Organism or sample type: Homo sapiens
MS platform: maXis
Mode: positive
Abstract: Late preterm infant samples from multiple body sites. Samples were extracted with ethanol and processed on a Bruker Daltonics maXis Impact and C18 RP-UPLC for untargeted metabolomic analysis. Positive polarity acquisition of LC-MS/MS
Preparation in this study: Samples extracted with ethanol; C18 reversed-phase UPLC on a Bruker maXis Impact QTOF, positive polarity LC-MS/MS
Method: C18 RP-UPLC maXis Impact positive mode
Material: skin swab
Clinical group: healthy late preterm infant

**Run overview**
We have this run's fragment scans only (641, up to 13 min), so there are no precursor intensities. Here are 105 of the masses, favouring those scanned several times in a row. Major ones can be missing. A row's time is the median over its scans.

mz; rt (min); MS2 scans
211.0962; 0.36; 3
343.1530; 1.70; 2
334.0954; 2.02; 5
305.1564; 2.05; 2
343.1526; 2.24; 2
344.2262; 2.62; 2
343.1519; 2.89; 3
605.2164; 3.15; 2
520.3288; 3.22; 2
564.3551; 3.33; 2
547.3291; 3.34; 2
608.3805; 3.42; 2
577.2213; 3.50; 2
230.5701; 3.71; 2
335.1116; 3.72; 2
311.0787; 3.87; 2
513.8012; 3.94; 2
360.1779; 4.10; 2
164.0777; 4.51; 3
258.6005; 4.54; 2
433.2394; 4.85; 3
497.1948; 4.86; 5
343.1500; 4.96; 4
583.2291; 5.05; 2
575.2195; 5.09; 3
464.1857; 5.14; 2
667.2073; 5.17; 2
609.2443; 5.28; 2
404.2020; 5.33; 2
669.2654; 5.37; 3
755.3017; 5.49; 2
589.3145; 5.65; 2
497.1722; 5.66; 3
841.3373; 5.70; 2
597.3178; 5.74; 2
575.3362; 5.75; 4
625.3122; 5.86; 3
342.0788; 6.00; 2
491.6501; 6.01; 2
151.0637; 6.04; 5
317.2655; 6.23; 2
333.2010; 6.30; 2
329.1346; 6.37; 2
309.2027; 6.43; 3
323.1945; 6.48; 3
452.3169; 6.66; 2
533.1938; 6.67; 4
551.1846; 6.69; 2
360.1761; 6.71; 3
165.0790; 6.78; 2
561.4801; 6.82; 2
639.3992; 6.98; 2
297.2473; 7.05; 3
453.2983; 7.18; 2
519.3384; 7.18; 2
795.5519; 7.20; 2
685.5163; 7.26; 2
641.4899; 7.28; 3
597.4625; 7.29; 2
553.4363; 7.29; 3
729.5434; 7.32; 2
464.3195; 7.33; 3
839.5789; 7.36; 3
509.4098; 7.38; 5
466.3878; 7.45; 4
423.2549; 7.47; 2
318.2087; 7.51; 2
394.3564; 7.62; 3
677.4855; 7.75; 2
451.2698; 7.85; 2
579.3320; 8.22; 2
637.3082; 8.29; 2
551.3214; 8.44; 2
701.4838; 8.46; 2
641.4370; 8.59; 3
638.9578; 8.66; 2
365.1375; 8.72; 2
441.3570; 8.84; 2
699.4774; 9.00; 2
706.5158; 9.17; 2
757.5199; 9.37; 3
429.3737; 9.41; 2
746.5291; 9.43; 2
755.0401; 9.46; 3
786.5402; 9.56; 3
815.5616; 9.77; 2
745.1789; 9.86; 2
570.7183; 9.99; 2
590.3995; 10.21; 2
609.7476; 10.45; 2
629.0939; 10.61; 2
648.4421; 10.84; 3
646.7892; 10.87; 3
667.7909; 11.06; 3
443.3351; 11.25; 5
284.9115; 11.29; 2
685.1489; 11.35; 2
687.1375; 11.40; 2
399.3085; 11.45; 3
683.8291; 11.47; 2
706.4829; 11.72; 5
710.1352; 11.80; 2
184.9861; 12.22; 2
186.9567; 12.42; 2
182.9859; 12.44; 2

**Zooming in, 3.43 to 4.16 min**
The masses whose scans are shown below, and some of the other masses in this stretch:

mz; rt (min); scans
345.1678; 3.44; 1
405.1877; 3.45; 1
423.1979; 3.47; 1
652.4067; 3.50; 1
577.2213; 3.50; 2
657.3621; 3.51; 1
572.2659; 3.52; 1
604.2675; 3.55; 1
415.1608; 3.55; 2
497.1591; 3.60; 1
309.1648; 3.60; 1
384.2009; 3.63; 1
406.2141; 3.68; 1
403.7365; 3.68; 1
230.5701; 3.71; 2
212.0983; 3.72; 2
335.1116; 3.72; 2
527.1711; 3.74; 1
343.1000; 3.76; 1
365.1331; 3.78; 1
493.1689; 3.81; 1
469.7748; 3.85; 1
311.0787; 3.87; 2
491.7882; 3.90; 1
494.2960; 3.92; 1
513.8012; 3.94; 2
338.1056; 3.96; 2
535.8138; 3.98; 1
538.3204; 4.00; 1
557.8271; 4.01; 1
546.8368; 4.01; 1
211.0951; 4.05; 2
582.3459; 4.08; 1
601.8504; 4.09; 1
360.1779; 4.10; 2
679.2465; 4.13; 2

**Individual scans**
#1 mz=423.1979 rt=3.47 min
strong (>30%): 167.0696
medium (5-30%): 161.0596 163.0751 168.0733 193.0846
Tentatively 5,5'-Dimethoxysecoisolariciresinol, COc1cc(CC(CO)C(CO)Cc2cc(OC)c(O)c(OC)c2)cc(OC)c1O (C22H30O8, [M+H]+). (p = 0.55). Likely class: Dibenzylbutane lignans.
Structure candidates for C22H30O8 [M+H]+, most likely first: 5,5'-Dimethoxysecoisolariciresinol, COc1cc(CC(CO)C(CO)Cc2cc(OC)c(O)c(OC)c2)cc(OC)c1O 55% | COc1cc(CC(O)C(O)CC(O)CCc2cc(OC)c(O)c(OC)c2)ccc1O 4% | other 41%
Fragment ions: 161.0596 C10H9O2+ | 163.0751 C10H11O2+ | 167.0696 C9H11O3+ | 193.0846 C11H13O3+

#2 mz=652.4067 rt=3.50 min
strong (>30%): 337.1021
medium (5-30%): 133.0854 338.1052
Best ion formula, uncertain: C28H62NO15+.

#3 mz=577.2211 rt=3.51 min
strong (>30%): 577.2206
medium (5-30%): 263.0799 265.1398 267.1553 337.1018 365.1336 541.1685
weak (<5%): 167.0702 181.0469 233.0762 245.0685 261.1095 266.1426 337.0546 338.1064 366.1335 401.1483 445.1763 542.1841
Ion C27H38NaO12+, likely [M+Na]+ of C27H38O12; structure open. This ion alone may not settle the call. (p = 0.84).
Fragment ions: 167.0702 C9H11O3+ | 181.0469 C7H10NaO4+ | 233.0762 C11H14NaO4+ | 245.0685 C10H13O7+ | 261.1095 C13H18NaO4+ | 265.1398 C13H22NaO4+ | 267.1553 C13H24NaO4+ | 337.1018 C18H18NaO5+ | 365.1336 C20H22NaO5+ | 401.1483 C18H25O10+ | 445.1763 C20H29O11+ | 577.2206 precursor

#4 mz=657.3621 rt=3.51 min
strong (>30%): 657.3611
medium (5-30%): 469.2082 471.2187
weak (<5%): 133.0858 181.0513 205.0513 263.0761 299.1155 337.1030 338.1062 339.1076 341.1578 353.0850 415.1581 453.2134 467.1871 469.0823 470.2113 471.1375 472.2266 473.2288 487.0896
Best ion formula, uncertain: C28H58NaO15+. This ion alone may not settle the call.

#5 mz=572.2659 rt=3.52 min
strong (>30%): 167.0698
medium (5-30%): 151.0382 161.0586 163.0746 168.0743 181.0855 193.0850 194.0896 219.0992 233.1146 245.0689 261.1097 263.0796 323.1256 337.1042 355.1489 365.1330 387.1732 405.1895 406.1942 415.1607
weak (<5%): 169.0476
Comes out with scan 3, and the two masses fit one molecule, C27H38O12, as [M+Na]+ there and [M+NH4]+ here. The ion is then C27H42NO12+.
Fragment ions: 151.0382 C8H7O3+ | 161.0586 C10H9O2+ | 163.0746 C10H11O2+ | 167.0698 C9H11O3+ | 181.0855 C10H13O3+ | 193.0850 C11H13O3+ | 261.1097 C15H17O4+ | 405.1895 C22H29O7+ | 415.1607 C19H27O10+

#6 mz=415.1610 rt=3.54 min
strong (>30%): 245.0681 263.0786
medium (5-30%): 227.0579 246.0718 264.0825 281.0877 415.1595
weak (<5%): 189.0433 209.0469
Best ion formula, uncertain: C19H27O10+. May be an in-source fragment. (p = 0.61).
Fragment ions: 209.0469 C10H9O5+ | 227.0579 C10H11O6+ | 245.0681 C10H13O7+ | 263.0786 C10H15O8+ | 281.0877 C10H17O9+ | 415.1595 precursor

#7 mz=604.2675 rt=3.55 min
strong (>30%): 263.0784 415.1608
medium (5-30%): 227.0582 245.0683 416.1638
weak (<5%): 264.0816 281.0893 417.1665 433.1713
Best ion formula, uncertain: C30H39N5NaO7+. This ion alone may not settle the call. (p = 0.73)

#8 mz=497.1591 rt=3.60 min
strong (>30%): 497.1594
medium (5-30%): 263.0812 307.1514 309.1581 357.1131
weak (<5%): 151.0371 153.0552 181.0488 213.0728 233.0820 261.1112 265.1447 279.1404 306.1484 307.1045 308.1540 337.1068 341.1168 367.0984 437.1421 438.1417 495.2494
Ion C21H30NaO12+, likely [M+Na]+ of C21H30O12; structure open. This scan alone may not settle the call. (p = 0.77).
Fragment ions: 151.0371 C6H8NaO3+ | 153.0552 C8H9O3+ | 233.0820 C13H13O4+ | 265.1447 C15H21O4+ | 279.1404 C19H19O2+ | 307.1045 C12H19O9+ | 357.1131 C14H22NaO9+ | 367.0984 C15H20NaO9+ | 437.1421 C19H26NaO10+ (C2H4O2 lost) | 497.1594 precursor

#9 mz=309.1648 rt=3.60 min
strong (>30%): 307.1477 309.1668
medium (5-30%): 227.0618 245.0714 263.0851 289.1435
Tentative formulas, best first: C12H25N2O7+ 0.09.

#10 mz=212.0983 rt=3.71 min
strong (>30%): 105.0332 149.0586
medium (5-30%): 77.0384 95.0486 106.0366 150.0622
Tentatively 2-(2-Hydroxyethoxy)ethyl benzoate, O=C(OCCOCCO)c1ccccc1 (C11H14O4, [M+H]+). (p = 0.64) Likely class: Benzene and substituted derivatives. What was isolated is the M+1 isotope of that ion.

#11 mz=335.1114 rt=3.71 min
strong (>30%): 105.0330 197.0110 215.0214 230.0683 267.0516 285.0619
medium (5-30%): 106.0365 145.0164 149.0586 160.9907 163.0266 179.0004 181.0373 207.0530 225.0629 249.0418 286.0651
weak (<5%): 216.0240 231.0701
Reads as metal adduct ion. (p = 0.52)

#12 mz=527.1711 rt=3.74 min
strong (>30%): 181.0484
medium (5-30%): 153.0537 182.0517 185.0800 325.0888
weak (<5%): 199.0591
Tentatively COc1cc(C(=O)OCC2OC(Oc3cc(OC)c(OC)c(OC)c3)C(O)C(O)C2O)cc(OC)c1O or a related isomer (C24H30O13, [M+H]+). (p = 0.53). Likely class: Tannins.
Structure candidates for C24H30O13 [M+H]+, most likely first: COc1cc(C(=O)OCC2OC(Oc3cc(OC)c(OC)c(OC)c3)C(O)C(O)C2O)cc(OC)c1O 12% | COc1cc(OC)c(OC2OC(COC(=O)c3cc(OC)c(O)c(OC)c3)C(O)C(O)C2O)c(OC)c1 (in silico) 4% | other 84%
Fragment ions: 153.0537 C8H9O3+ | 181.0484 C9H9O4+ | 185.0800 C9H13O4+ | 199.0591 C9H11O5+ | 325.0888 C15H17O8+

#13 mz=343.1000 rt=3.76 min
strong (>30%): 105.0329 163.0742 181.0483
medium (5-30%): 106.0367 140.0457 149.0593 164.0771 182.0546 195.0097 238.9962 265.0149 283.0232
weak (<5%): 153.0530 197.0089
Ion C15H19O9+, likely [M+H-H2O]+ of C15H20O10; structure open. This scan alone may not settle the call. (p = 0.77).
Structure candidates, most likely first: COc1cc(C(=O)OCC2OC(O)C(O)C(O)C2O)cc(OC)c1O as [M+H-H2O]+ 49% | Benzoic acid + 1O, 2MeO, O-Hex, COc1cc(C(=O)OC2OC(CO)C(O)C(O)C2O)cc(OC)c1O as [M+H-H2O]+ 8% | COc1cc2cc(OC)c1OC1OC(COC2=O)C(O)C(O)C1O as [M+H]+ 3% | other 40%
Fragment ions: 105.0329 C7H5O+ | 149.0593 C9H9O2+ | 153.0530 C8H9O3+ | 163.0742 C10H11O2+ | 181.0483 C9H9O4+ | 197.0089 C8H5O6+

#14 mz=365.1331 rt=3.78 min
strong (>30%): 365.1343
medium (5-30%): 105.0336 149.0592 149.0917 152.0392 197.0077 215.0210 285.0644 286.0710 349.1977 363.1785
Best ion formula, uncertain: C20H22NaO5+. This scan alone may not settle the call.

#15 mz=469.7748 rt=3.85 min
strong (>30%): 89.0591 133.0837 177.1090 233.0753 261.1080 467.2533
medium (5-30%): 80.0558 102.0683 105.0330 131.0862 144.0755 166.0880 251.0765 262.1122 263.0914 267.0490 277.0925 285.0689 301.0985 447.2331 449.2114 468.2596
Fragments with one fitting formula: 144.0755 C5H10N3O2+, 89.0591 C4H9O2+. Often a marker: 89.0591 (polyethylene glycol unit); isomers are possible.

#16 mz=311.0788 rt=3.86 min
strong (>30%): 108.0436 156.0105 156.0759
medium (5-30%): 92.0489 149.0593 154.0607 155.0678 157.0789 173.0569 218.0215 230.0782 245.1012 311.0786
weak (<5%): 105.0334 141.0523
Likely Sulfadimethoxine, COc1cc(NS(=O)(=O)c2ccc(N)cc2)nc(OC)n1 (C12H14N4O4S, [M+H]+). (p = 0.72). Likely class: Benzene and substituted derivatives. This scan alone may not settle the call.
Structure candidates for C12H14N4O4S [M+H]+, most likely first: Sulfadimethoxine, COc1cc(NS(=O)(=O)c2ccc(N)cc2)nc(OC)n1 72% | sulphamoprine, COc1cc(OC)nc(NS(=O)(=O)c2ccc(N)cc2)n1 8% | Sulfadoxine, COc1ncnc(NS(=O)(=O)c2ccc(N)cc2)c1OC 5% | other 15%
Fragment ions: 92.0489 C6H6N+ (piece *c1ccc(N)cc1) | 105.0334 C7H5O+ | 108.0436 C6H6NO+ | 149.0593 C9H9O2+ | 154.0607 C6H8N3O2+ (piece *Nc1cc(OC)nc(OC)n1) | 156.0759 C6H10N3O2+ (piece *Nc1cc(OC)nc(OC)n1) | 173.0569 C6H9N2O4+ | 245.1012 C12H13N4O2+ (H2O2S lost) | 311.0786 precursor

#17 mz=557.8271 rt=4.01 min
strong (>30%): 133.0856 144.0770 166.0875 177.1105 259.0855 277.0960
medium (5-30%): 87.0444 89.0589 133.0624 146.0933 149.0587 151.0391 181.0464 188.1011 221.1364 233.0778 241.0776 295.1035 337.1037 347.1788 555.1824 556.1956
Fragments with one fitting formula: 89.0589 C4H9O2+, 87.0444 C4H7O2+. Often a marker: 89.0589 (polyethylene glycol unit); isomers are possible.

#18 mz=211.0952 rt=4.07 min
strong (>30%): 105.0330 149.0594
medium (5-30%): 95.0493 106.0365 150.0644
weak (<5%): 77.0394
Likely 2-(2-Hydroxyethoxy)ethyl benzoate, O=C(OCCOCCO)c1ccccc1 (C11H14O4, [M+H]+). (p = 0.75). Likely class: Benzene and substituted derivatives.
Structure candidates for C11H14O4 [M+H]+, most likely first: 2-(2-Hydroxyethoxy)ethyl benzoate, O=C(OCCOCCO)c1ccccc1 75% | other 25%
Fragment ions: 77.0394 C6H5+ phenyl | 95.0493 C6H7O+ | 105.0330 C7H5O+ benzoyl | 149.0594 C9H9O2+ (piece *CCOC(=O)c1ccccc1)

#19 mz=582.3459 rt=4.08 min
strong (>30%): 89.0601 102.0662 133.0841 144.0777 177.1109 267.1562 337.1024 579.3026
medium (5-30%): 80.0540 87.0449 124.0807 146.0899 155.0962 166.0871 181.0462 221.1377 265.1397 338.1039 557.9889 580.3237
Fragments with one fitting formula: 89.0601 C4H9O2+, 87.0449 C4H7O2+. Often a marker: 89.0601 (polyethylene glycol unit); isomers are possible.

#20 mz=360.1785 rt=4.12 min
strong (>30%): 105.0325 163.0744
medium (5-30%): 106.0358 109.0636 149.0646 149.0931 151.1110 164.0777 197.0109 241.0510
Tentatively Di(propylene glycol) dibenzoate, CC(COCC(C)OC(=O)c1ccccc1)OC(=O)c1ccccc1 (C20H22O5, [M+NH4]+). (p = 0.62). Likely class: Benzene and substituted derivatives.
Structure candidates for C20H22O5 [M+NH4]+, most likely first: Di(propylene glycol) dibenzoate, CC(COCC(C)OC(=O)c1ccccc1)OC(=O)c1ccccc1 62% | 2-(2-benzoyloxypropoxy)propyl benzoate, CC(COC(=O)c1ccccc1)OCC(C)OC(=O)c1ccccc1 14% | 2-(1-benzoyloxypropan-2-yloxy)propyl benzoate, CC(COC(=O)c1ccccc1)OC(C)COC(=O)c1ccccc1 6% | 3-(3-benzoyloxypropoxy)propyl benzoate, O=C(OCCCOCCCOC(=O)c1ccccc1)c1ccccc1 4% | other 14%
Fragment ions: 105.0325 C7H5O+ | 109.0636 C7H9O+ | 151.1110 C10H15O+ | 163.0744 C10H11O2+

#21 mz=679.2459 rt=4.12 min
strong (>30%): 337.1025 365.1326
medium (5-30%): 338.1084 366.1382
Tentative formulas, best first: C29H43O18+ 0.40.

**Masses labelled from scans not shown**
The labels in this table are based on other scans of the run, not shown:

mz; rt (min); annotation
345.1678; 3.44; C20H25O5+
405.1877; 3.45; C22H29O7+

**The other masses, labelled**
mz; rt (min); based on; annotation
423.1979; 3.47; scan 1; tentatively 5,5'-Dimethoxysecoisolariciresinol, C22H30O8 [M+H]+
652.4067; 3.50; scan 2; tentatively C28H62NO15+
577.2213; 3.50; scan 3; probably C27H38O12 [M+Na]+
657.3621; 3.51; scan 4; tentatively C28H58NaO15+
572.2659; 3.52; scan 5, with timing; probably [M+NH4]+ of the molecule that gives 577.2213 (C27H38O12)
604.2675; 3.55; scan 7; tentatively C30H39N5NaO7+
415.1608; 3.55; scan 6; tentatively C19H27O10+
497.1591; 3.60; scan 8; probably C21H30O12 [M+Na]+
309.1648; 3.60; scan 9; no label
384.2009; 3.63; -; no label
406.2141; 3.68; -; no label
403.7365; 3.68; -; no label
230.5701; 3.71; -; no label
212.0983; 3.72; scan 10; perhaps an isotope peak of C11H15O4+
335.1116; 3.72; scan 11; probably a metal adduct ion
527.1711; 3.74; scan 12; tentatively COc1cc(C(=O)OCC2OC(Oc3cc(OC)c(OC)c(OC)c3)C(O)C(O)C2O)cc(OC)c1O or an isomer, C24H30O13 [M+H]+
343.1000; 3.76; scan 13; probably C15H20O10 [M+H-H2O]+
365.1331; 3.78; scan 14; tentatively C20H22NaO5+
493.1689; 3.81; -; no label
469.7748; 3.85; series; probably an ethoxylated polymer, in a series 44.026 Da apart in neutral mass
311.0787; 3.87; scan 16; likely Sulfadimethoxine, C12H14N4O4S [M+H]+, often an added standard
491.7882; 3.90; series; probably an ethoxylated polymer, in a series 44.026 Da apart in neutral mass
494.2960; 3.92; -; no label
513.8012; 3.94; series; probably an ethoxylated polymer, in a series 44.026 Da apart in neutral mass
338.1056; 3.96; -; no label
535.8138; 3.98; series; probably an ethoxylated polymer, in a series 44.026 Da apart in neutral mass
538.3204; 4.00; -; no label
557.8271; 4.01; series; probably an ethoxylated polymer, in a series 44.026 Da apart in neutral mass
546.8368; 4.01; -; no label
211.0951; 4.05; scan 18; likely 2-(2-Hydroxyethoxy)ethyl benzoate, C11H14O4 [M+H]+, usually a lab contaminant
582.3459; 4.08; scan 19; no label
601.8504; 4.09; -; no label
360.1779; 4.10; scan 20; tentatively Di(propylene glycol) dibenzoate, C20H22O5 [M+NH4]+, usually a lab contaminant
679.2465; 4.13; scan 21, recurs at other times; no label (perhaps background, or a peak's tail)

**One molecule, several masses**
- At 3.50 min, 2 masses probably come from one molecule, C27H38O12: 577.2213 [M+Na]+ and 572.2659 [M+NH4]+.